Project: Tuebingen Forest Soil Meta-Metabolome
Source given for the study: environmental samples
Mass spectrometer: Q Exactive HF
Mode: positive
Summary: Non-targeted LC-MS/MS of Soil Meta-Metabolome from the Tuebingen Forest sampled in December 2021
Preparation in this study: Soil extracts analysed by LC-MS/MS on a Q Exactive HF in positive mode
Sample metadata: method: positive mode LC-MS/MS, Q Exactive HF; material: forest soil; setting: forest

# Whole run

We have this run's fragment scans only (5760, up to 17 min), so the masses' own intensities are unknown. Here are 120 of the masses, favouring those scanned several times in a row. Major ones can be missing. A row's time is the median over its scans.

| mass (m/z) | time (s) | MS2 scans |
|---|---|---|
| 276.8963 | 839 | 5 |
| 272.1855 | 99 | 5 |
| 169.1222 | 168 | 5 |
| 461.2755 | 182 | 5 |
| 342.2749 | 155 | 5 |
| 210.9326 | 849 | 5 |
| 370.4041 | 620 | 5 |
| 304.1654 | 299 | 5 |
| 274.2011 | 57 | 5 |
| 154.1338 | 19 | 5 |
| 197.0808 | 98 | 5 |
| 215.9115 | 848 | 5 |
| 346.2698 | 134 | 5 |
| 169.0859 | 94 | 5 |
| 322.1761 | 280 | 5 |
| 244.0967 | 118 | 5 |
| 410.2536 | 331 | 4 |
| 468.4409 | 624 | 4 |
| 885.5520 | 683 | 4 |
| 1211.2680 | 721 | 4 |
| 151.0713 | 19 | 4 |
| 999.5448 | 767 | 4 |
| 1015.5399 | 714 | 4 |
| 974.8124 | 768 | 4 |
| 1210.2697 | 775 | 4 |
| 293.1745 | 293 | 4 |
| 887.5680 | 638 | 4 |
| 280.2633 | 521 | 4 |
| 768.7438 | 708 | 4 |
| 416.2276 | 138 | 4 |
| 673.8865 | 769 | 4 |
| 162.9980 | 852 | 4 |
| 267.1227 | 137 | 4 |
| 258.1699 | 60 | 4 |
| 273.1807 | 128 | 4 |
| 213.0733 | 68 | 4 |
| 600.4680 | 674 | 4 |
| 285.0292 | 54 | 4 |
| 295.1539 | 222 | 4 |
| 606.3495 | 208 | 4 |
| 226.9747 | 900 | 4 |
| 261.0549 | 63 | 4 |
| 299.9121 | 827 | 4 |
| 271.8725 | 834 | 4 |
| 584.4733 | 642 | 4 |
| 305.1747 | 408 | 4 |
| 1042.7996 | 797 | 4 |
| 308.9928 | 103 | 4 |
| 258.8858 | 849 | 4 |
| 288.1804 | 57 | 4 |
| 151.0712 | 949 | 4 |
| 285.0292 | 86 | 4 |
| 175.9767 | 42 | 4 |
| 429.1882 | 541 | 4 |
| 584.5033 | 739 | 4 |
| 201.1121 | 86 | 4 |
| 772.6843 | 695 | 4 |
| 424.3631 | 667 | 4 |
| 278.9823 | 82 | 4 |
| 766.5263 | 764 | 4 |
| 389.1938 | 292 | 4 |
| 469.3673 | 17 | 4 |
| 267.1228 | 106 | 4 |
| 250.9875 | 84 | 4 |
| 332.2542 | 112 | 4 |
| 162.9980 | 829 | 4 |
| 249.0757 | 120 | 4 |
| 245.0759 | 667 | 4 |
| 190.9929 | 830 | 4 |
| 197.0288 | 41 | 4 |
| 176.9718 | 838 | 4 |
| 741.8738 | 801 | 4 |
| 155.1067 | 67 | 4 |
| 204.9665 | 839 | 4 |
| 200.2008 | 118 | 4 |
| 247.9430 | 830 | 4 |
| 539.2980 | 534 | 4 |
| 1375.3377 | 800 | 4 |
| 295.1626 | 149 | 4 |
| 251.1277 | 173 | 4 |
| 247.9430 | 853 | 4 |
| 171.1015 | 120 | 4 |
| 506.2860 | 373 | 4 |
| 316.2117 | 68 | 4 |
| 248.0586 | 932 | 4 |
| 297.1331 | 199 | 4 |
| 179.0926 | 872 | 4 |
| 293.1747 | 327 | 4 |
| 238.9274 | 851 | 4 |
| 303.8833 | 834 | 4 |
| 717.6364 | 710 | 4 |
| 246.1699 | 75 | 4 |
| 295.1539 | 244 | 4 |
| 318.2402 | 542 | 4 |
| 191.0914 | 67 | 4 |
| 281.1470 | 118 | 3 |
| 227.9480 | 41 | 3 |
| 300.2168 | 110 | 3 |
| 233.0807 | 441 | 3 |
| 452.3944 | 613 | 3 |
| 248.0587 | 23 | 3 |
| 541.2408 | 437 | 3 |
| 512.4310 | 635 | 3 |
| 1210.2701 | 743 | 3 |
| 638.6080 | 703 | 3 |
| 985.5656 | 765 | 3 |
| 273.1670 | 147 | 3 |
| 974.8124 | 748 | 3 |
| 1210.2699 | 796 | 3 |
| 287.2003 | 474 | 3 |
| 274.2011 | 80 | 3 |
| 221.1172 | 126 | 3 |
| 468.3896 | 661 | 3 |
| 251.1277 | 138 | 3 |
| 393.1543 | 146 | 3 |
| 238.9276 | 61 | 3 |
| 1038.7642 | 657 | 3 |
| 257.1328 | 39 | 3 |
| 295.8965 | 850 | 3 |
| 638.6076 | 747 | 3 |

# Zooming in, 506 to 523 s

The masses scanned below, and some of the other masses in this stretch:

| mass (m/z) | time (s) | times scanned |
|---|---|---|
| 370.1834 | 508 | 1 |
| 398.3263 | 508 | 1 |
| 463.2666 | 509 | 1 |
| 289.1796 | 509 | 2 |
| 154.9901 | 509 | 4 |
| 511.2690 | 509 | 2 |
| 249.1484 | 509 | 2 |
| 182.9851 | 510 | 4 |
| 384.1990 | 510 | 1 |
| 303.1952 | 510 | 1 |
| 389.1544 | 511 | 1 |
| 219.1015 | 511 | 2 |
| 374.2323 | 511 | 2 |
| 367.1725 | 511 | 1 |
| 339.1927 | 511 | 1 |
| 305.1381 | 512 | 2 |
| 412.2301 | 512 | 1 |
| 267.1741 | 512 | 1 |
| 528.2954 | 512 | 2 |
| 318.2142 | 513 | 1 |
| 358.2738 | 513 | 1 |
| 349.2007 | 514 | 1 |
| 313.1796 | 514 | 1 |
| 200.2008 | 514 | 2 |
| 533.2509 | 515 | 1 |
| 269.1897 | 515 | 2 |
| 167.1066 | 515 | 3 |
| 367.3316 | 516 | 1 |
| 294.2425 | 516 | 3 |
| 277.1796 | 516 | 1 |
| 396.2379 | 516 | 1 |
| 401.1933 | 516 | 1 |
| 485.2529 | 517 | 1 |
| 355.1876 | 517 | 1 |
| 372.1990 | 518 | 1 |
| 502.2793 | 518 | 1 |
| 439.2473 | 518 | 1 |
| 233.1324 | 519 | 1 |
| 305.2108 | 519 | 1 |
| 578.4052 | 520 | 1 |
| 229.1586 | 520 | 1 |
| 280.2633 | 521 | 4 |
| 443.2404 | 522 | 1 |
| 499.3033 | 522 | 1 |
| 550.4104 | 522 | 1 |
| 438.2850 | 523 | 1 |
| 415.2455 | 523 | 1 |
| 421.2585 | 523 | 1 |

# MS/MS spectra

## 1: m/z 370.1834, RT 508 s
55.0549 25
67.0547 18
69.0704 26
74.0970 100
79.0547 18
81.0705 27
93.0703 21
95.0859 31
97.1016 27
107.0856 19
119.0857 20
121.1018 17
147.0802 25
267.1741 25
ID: Ranked ion formulas (unconfirmed): C22H28NO2S+ 0.82. Top candidate: [M+H]+ of C22H27NO2S. Under C22H28NO2S+: peaks explained: 267.1741 C19H23O+, 119.0857 C9H11+, 107.0856 C8H11+, 97.1016 C7H13+, 95.0859 C7H11+, 93.0703 C7H9+, 81.0705 C6H9+, 79.0547 C6H7+, 74.0970 C4H12N+, 69.0704 C5H9+, 67.0547 C5H7+, 55.0549 C4H7+.

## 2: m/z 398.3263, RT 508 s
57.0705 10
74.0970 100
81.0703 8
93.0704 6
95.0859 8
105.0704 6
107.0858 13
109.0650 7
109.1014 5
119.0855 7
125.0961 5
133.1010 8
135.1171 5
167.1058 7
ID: Tentative composition C23H44NO4+.
Peak formulas, by exact mass:
- 135.1171 C10H15+
- 125.0961 C8H13O+
- 119.0855 C9H11+
- 109.1014 C8H13+
- 109.0650 C7H9O+
- 107.0858 C8H11+
- 105.0704 C8H9+
- 95.0859 C7H11+
- 93.0704 C7H9+
- 81.0703 C6H9+
- 57.0705 C4H9+

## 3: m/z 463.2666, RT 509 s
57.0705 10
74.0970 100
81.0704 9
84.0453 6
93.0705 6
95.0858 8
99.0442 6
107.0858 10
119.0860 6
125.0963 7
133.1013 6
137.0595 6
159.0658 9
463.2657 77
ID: By mass alone: 159.0658 C7H11O4+, 125.0963 C8H13O+, 119.0860 C9H11+, 107.0858 C8H11+, 99.0442 C5H7O2+, 95.0858 C7H11+, 93.0705 C7H9+, 81.0704 C6H9+, 74.0970 C4H12N+.

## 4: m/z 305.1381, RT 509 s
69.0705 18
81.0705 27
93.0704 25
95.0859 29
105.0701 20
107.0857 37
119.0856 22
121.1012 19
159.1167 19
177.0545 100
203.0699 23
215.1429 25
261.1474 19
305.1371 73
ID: Ranked ion formulas (unconfirmed): C17H21O5+ 0.87. Under C17H21O5+: peaks explained: 215.1429 C15H19O+, 203.0699 C12H11O3+, 177.0545 C10H9O3+, 119.0856 C9H11+, 107.0857 C8H11+, 105.0701 C8H9+, 95.0859 C7H11+, 93.0704 C7H9+, 81.0705 C6H9+, 69.0705 C5H9+.

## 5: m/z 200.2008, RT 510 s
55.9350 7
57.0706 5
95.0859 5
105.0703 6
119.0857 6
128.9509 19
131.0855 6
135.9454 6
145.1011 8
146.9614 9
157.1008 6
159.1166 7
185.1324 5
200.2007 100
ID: Composition C12H26NO+; not identified further. This scan alone may not settle the call.

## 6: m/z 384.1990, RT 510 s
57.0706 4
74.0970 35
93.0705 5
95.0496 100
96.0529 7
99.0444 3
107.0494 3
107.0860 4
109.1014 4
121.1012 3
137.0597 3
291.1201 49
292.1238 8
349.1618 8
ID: By mass alone: 95.0496 C6H7O+, 74.0970 C4H12N+. Ranked ion formulas (unconfirmed): C23H30NO2S+ 0.22.

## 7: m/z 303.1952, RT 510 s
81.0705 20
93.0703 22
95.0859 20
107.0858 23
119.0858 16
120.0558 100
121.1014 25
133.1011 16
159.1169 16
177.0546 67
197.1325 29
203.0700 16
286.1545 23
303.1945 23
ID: Composition C19H27O3+; not identified further.
Peak formulas, by exact mass:
- 303.1945 C19H27O3+ precursor
- 203.0700 C12H11O3+ (loss of C7H16)
- 197.1325 C15H17+ (loss of C4H10O3)
- 177.0546 C10H9O3+ (loss of C9H18)
- 119.0858 C9H11+ (loss of C10H16O3)
- 107.0858 C8H11+ (loss of C11H16O3)
- 95.0859 C7H11+
- 93.0703 C7H9+
- 81.0705 C6H9+

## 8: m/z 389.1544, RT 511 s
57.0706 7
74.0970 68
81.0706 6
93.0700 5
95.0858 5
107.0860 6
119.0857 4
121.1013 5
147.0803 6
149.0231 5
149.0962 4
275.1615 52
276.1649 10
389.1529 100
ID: By mass alone: 119.0857 C9H11+, 107.0860 C8H11+, 95.0858 C7H11+, 93.0700 C7H9+, 74.0970 C4H12N+. Ranked ion formulas (unconfirmed): C16H25N2O9+ 0.11.

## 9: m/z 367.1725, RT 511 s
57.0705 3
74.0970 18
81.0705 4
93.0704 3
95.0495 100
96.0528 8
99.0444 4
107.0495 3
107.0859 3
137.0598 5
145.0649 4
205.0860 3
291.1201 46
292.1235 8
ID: By mass alone: 95.0495 C6H7O+, 74.0970 C4H12N+.

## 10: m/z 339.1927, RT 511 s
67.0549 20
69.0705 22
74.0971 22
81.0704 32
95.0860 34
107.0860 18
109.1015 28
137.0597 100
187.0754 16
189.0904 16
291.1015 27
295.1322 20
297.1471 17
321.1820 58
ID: Ion C20H28NaO3+, likely [M+Na]+ of C20H28O3; structure open.
Peak formulas, by exact mass:
- 297.1471 C17H22NaO3+ (loss of C3H6)
- 187.0754 C12H11O2+ (loss of C8H17NaO)
- 137.0597 C8H9O2+
- 109.1015 C8H13+
- 107.0860 C8H11+
- 95.0860 C7H11+
- 81.0704 C6H9+
- 69.0705 C5H9+
- 67.0549 C5H7+

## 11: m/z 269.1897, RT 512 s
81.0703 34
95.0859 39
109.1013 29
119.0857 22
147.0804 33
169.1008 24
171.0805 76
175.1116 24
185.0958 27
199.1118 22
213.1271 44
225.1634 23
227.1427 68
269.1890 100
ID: Losses from the precursor: C3H6 to 227.1427, C4H8 to 213.1271. By mass alone: 119.0857 C9H11+, 109.1013 C8H13+, 95.0859 C7H11+, 81.0703 C6H9+.

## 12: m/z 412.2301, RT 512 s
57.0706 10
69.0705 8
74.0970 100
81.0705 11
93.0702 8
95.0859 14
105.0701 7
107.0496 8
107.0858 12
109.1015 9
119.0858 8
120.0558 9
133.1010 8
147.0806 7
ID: By mass alone: 120.0558 C6H6N3+, 119.0858 C9H11+, 109.1015 C8H13+, 107.0858 C8H11+, 107.0496 C7H7O+, 105.0701 C8H9+, 95.0859 C7H11+, 93.0702 C7H9+, 81.0705 C6H9+, 74.0970 C4H12N+, 69.0705 C5H9+. Ranked ion formulas (unconfirmed): C25H34NO2S+ 0.39.

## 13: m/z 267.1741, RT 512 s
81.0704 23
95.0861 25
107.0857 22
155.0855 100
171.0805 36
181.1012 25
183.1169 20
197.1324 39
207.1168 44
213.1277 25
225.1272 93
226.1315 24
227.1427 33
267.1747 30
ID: Composition C19H23O+; not identified further. Possibly formed in the source.
Peak formulas, by exact mass:
- 267.1747 C19H23O+ precursor
- 227.1427 C16H19O+ (loss of C3H4)
- 225.1272 C16H17O+ (loss of C3H6)
- 213.1277 C15H17O+ (loss of C4H6)
- 207.1168 C16H15+ (loss of C3H8O)
- 197.1324 C15H17+ (loss of C4H6O)
- 183.1169 C14H15+ (loss of C5H8O)
- 181.1012 C14H13+ (loss of C5H10O)
- 171.0805 C12H11O+ (loss of C7H12)
- 155.0855 C12H11+ (loss of C7H12O)
- 107.0857 C8H11+ (loss of C11H12O)
- 95.0861 C7H11+ (loss of C12H12O)
- 81.0704 C6H9+ (loss of C13H14O)

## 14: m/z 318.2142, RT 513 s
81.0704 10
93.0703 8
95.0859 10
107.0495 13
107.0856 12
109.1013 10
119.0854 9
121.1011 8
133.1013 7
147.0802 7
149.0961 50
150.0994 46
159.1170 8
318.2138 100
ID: Ion C20H29O3+, likely [M+H]+ of C20H28O3; structure open. The selected precursor is its M+1 isotope peak.

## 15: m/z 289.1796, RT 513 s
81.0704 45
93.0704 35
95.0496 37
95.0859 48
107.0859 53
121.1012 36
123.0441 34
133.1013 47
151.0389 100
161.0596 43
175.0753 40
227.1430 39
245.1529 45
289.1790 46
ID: Composition C18H25O3+; not identified further.
Peak formulas, by exact mass:
- 289.1790 C18H25O3+ precursor
- 227.1430 C16H19O+ (loss of C2H6O2)
- 175.0753 C11H11O2+ (loss of C7H14O)
- 161.0596 C10H9O2+ (loss of C8H16O)
- 151.0389 C8H7O3+ (loss of C10H18)
- 123.0441 C7H7O2+ (loss of C11H18O)
- 107.0859 C8H11+ (loss of C10H14O3)
- 95.0859 C7H11+ (loss of C11H14O3)
- 95.0496 C6H7O+ (loss of C12H18O2)
- 93.0704 C7H9+ (loss of C11H16O3)
- 81.0704 C6H9+

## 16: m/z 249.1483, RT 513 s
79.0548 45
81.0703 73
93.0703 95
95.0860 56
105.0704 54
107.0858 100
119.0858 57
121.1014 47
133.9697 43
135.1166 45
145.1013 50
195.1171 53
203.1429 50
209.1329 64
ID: Ion C15H21O3+, likely [M+H]+ of C15H20O3; structure open. This scan alone may not settle the call.
Peak formulas, by exact mass:
- 203.1429 C14H19O+ (loss of CH2O2)
- 195.1171 C15H15+ (loss of 3 H2O)
- 135.1166 C10H15+ (loss of C5H6O3)
- 119.0858 C9H11+ (loss of C6H10O3)
- 107.0858 C8H11+ (loss of C7H10O3)
- 105.0704 C8H9+ (loss of C7H12O3)
- 95.0860 C7H11+ (loss of C8H10O3)
- 93.0703 C7H9+ (loss of C8H12O3)
- 81.0703 C6H9+ (loss of C9H12O3)
- 79.0548 C6H7+ (loss of C9H14O3)

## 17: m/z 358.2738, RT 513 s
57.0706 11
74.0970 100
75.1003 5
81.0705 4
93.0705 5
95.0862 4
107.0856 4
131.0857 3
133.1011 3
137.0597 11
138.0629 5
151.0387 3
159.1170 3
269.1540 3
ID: Composition C23H36NO2+; not identified further. Another ion of the same compound would help confirm this.
Peak formulas, by exact mass:
- 137.0597 C8H9O2+
- 107.0856 C8H11+
- 93.0705 C7H9+
- 74.0970 C4H12N+
- 57.0706 C4H9+

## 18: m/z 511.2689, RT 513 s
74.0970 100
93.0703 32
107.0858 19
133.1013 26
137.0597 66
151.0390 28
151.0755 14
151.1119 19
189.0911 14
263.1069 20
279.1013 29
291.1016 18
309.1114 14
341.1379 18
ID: Tentative composition C30H39O7+.
Peak formulas, by exact mass:
- 291.1016 C19H15O3+
- 279.1013 C18H15O3+
- 263.1069 C18H15O2+
- 189.0911 C12H13O2+
- 151.1119 C10H15O+
- 151.0755 C9H11O2+
- 151.0390 C8H7O3+
- 137.0597 C8H9O2+
- 107.0858 C8H11+
- 93.0703 C7H9+

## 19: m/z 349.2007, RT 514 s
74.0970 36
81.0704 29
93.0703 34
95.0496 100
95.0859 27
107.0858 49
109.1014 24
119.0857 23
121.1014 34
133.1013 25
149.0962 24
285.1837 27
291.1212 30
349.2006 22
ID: Composition C20H29O5+; not identified further.
Peak formulas, by exact mass:
- 349.2006 C20H29O5+ precursor
- 119.0857 C9H11+
- 109.1014 C8H13+
- 107.0858 C8H11+
- 95.0859 C7H11+
- 95.0496 C6H7O+
- 93.0703 C7H9+
- 81.0704 C6H9+

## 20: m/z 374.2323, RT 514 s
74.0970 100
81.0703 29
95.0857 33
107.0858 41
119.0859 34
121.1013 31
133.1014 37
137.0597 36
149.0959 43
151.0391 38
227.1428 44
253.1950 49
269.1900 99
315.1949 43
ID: Composition C22H32NO4+; not identified further.
Peak formulas, by exact mass:
- 269.1900 C19H25O+ (loss of C3H7NO3)
- 253.1950 C19H25+ (loss of C3H7NO4)
- 227.1428 C16H19O+ (loss of C6H13NO3)
- 151.0391 C8H7O3+
- 137.0597 C8H9O2+
- 119.0859 C9H11+
- 107.0858 C8H11+
- 95.0857 C7H11+
- 81.0703 C6H9+

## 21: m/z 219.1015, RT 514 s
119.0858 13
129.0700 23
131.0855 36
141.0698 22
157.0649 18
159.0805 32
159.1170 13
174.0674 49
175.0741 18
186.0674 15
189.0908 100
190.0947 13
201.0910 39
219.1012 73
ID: Composition C13H15O3+; not identified further.
Peak formulas, by exact mass:
- 219.1012 C13H15O3+ precursor
- 201.0910 C13H13O2+ (loss of H2O)
- 189.0908 C12H13O2+ (loss of CH2O)
- 186.0674 C12H10O2+•
- 174.0674 C11H10O2+•
- 159.0805 C11H11O+ (loss of C2H4O2)
- 157.0649 C11H9O+ (loss of C2H6O2)
- 141.0698 C11H9+ (loss of C2H6O3)
- 129.0700 C10H9+ (loss of C3H6O3)
- 119.0858 C9H11+ (loss of C4H4O3)

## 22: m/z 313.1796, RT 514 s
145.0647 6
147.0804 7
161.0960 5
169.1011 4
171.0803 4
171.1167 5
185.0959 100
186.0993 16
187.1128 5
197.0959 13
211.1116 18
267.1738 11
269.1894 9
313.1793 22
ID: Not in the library, but it fragments like 1,4a-dimethyl-9-oxo-7-propan-2-yl-3,4,10,10a-tetrahydro-2H-phenanthrene-1-carboxylic acid (CC(C)c1ccc2c(c1)C(=O)CC1C(C)(C(=O)O)CCCC21C) offset by -2.0157 = -H2. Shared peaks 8, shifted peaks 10. So [M+H]+ of C20H24O3. Most simply two fewer hydrogens (one more ring or double bond), position undetermined. Treat the relationship as a lead only.
Peak formulas, by exact mass:
- 313.1793 C20H25O3+ precursor
- 211.1116 C15H15O+ (loss of C5H10O2)
- 197.0959 C14H13O+ (loss of C6H12O2)
- 187.1128 C13H15O+ (loss of C7H10O2)
- 185.0959 C13H13O+ (loss of C7H12O2)
- 171.1167 C13H15+ (loss of C7H10O3)
- 171.0803 C12H11O+ (loss of C8H14O2)
- 161.0960 C11H13O+ (loss of C9H12O2)
- 145.0647 C10H9O+ (loss of C10H16O2)

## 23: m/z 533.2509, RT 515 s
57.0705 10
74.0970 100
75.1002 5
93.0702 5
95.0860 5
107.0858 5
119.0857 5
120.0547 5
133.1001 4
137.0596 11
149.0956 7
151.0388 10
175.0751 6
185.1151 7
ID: By mass alone: 95.0860 C7H11+, 93.0702 C7H9+, 74.0970 C4H12N+.

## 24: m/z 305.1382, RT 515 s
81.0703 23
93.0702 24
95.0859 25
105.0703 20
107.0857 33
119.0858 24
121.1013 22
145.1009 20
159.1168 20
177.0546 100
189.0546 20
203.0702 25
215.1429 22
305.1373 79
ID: Composition C17H21O5+; not identified further.
Peak formulas, by exact mass:
- 305.1373 C17H21O5+ precursor
- 215.1429 C15H19O+ (loss of C2H2O4)
- 203.0702 C12H11O3+ (loss of C5H10O2)
- 189.0546 C11H9O3+ (loss of C6H12O2)
- 177.0546 C10H9O3+ (loss of C7H12O2)
- 119.0858 C9H11+ (loss of C8H10O5)
- 107.0857 C8H11+ (loss of C9H10O5)
- 105.0703 C8H9+
- 95.0859 C7H11+
- 93.0702 C7H9+
- 81.0703 C6H9+

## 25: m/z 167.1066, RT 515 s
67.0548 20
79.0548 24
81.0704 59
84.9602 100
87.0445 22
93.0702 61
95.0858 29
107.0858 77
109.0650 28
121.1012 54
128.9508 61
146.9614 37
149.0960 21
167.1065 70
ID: Ion C10H15O2+, likely [M+H]+ of C10H14O2; structure open.
Peak formulas, by exact mass:
- 167.1065 C10H15O2+ precursor
- 109.0650 C7H9O+ (loss of C3H6O)
- 107.0858 C8H11+ (loss of C2H4O2)
- 95.0858 C7H11+ (loss of C3H4O2)
- 93.0702 C7H9+ (loss of C3H6O2)
- 87.0445 C4H7O2+ (loss of C6H8)
- 81.0704 C6H9+ (loss of C4H6O2)
- 79.0548 C6H7+ (loss of C4H8O2)
- 67.0548 C5H7+ (loss of C5H8O2)

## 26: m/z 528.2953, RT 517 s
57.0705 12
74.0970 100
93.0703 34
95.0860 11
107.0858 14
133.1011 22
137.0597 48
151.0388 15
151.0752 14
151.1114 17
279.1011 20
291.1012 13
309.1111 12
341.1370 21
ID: Tentative composition C30H42NO7+.
Peak formulas, by exact mass:
- 151.1114 C10H15O+
- 151.0752 C9H11O2+
- 151.0388 C8H7O3+
- 137.0597 C8H9O2+
- 107.0858 C8H11+
- 95.0860 C7H11+
- 93.0703 C7H9+
- 57.0705 C4H9+

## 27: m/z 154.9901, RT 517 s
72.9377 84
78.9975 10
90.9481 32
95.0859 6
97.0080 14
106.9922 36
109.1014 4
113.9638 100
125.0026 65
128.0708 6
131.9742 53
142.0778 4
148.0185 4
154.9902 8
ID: Likely iron adduct ion: FeC4H7N2O+.

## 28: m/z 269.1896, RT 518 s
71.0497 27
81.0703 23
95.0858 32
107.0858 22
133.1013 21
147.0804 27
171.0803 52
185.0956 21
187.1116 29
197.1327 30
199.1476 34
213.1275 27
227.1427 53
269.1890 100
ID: Losses from the precursor: C3H6 to 227.1427, C4H8 to 213.1275. By mass alone: 107.0858 C8H11+, 95.0858 C7H11+, 81.0703 C6H9+, 71.0497 C4H7O+.

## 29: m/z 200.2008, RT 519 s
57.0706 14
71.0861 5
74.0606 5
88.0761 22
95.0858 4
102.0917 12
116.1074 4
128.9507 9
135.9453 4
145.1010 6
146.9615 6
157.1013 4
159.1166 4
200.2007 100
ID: Ion C12H26NO+, likely [M+H]+ of C12H25NO; structure open.

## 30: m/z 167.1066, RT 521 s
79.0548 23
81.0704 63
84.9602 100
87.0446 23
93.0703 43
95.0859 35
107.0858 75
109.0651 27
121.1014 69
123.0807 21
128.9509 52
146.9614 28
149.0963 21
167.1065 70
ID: Ion C10H15O2+, likely [M+H]+ of C10H14O2; structure open.
Peak formulas, by exact mass:
- 167.1065 C10H15O2+ precursor
- 109.0651 C7H9O+ (loss of C3H6O)
- 107.0858 C8H11+ (loss of C2H4O2)
- 95.0859 C7H11+ (loss of C3H4O2)
- 93.0703 C7H9+ (loss of C3H6O2)
- 87.0446 C4H7O2+ (loss of C6H8)
- 81.0704 C6H9+ (loss of C4H6O2)
- 79.0548 C6H7+ (loss of C4H8O2)

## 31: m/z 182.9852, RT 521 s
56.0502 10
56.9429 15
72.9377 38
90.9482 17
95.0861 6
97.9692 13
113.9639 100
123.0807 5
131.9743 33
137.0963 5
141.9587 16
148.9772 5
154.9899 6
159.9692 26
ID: Reads as inorganic or metal-containing ion.

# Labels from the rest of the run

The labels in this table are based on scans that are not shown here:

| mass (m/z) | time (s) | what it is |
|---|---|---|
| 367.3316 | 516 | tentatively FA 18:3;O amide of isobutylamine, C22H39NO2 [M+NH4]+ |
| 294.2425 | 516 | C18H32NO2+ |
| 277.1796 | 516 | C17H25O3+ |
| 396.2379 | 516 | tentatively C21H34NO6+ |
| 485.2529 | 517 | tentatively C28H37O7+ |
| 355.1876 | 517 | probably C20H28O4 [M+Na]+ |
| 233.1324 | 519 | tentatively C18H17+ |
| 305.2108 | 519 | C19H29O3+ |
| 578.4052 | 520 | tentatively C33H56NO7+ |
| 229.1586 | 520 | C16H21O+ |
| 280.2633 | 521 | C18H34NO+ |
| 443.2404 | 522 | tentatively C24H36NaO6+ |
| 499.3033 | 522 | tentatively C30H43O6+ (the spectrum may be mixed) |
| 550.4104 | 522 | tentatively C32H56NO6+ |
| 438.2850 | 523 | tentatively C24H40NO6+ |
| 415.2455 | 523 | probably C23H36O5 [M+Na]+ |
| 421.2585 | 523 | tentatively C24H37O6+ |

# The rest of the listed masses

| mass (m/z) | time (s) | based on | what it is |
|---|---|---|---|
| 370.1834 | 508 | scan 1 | unlabelled |
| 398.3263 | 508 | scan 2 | tentatively C23H44NO4+ |
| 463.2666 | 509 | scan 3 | unlabelled |
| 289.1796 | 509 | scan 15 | C18H25O3+ |
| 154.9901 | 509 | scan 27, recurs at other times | probably an iron adduct ion (perhaps background, or a peak's tail) |
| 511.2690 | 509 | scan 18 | tentatively C30H39O7+ |
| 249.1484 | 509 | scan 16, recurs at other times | probably C15H20O3 [M+H]+ (perhaps background, or a peak's tail) |
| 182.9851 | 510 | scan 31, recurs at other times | probably an inorganic or metal-containing ion (perhaps background, or a peak's tail) |
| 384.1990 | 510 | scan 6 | unlabelled |
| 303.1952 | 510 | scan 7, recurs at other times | C19H27O3+ (perhaps background, or a peak's tail) |
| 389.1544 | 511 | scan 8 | unlabelled |
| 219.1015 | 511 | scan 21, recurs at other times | C13H15O3+ (perhaps background, or a peak's tail) |
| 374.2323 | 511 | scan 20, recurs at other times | C22H32NO4+ (perhaps background, or a peak's tail) |
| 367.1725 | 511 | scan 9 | unlabelled |
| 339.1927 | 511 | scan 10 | probably C20H28O3 [M+Na]+ |
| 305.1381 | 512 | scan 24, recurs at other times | C17H21O5+ (perhaps background, or a peak's tail) |
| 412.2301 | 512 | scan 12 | unlabelled |
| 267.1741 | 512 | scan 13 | C19H23O+ |
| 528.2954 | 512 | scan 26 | tentatively C30H42NO7+ |
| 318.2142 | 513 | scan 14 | perhaps an isotope peak of C20H29O3+ |
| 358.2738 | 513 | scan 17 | probably C23H36NO2+ |
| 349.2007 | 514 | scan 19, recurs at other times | C20H29O5+ (perhaps background, or a peak's tail) |
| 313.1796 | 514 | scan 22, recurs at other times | probably C20H24O3 [M+H]+ (perhaps background, or a peak's tail) |
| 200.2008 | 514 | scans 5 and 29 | probably C12H25NO [M+H]+ |
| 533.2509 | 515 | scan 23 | unlabelled |
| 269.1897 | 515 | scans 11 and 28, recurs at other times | unlabelled (perhaps background, or a peak's tail) |
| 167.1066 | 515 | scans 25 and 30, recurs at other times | probably C10H14O2 [M+H]+ (perhaps background, or a peak's tail) |
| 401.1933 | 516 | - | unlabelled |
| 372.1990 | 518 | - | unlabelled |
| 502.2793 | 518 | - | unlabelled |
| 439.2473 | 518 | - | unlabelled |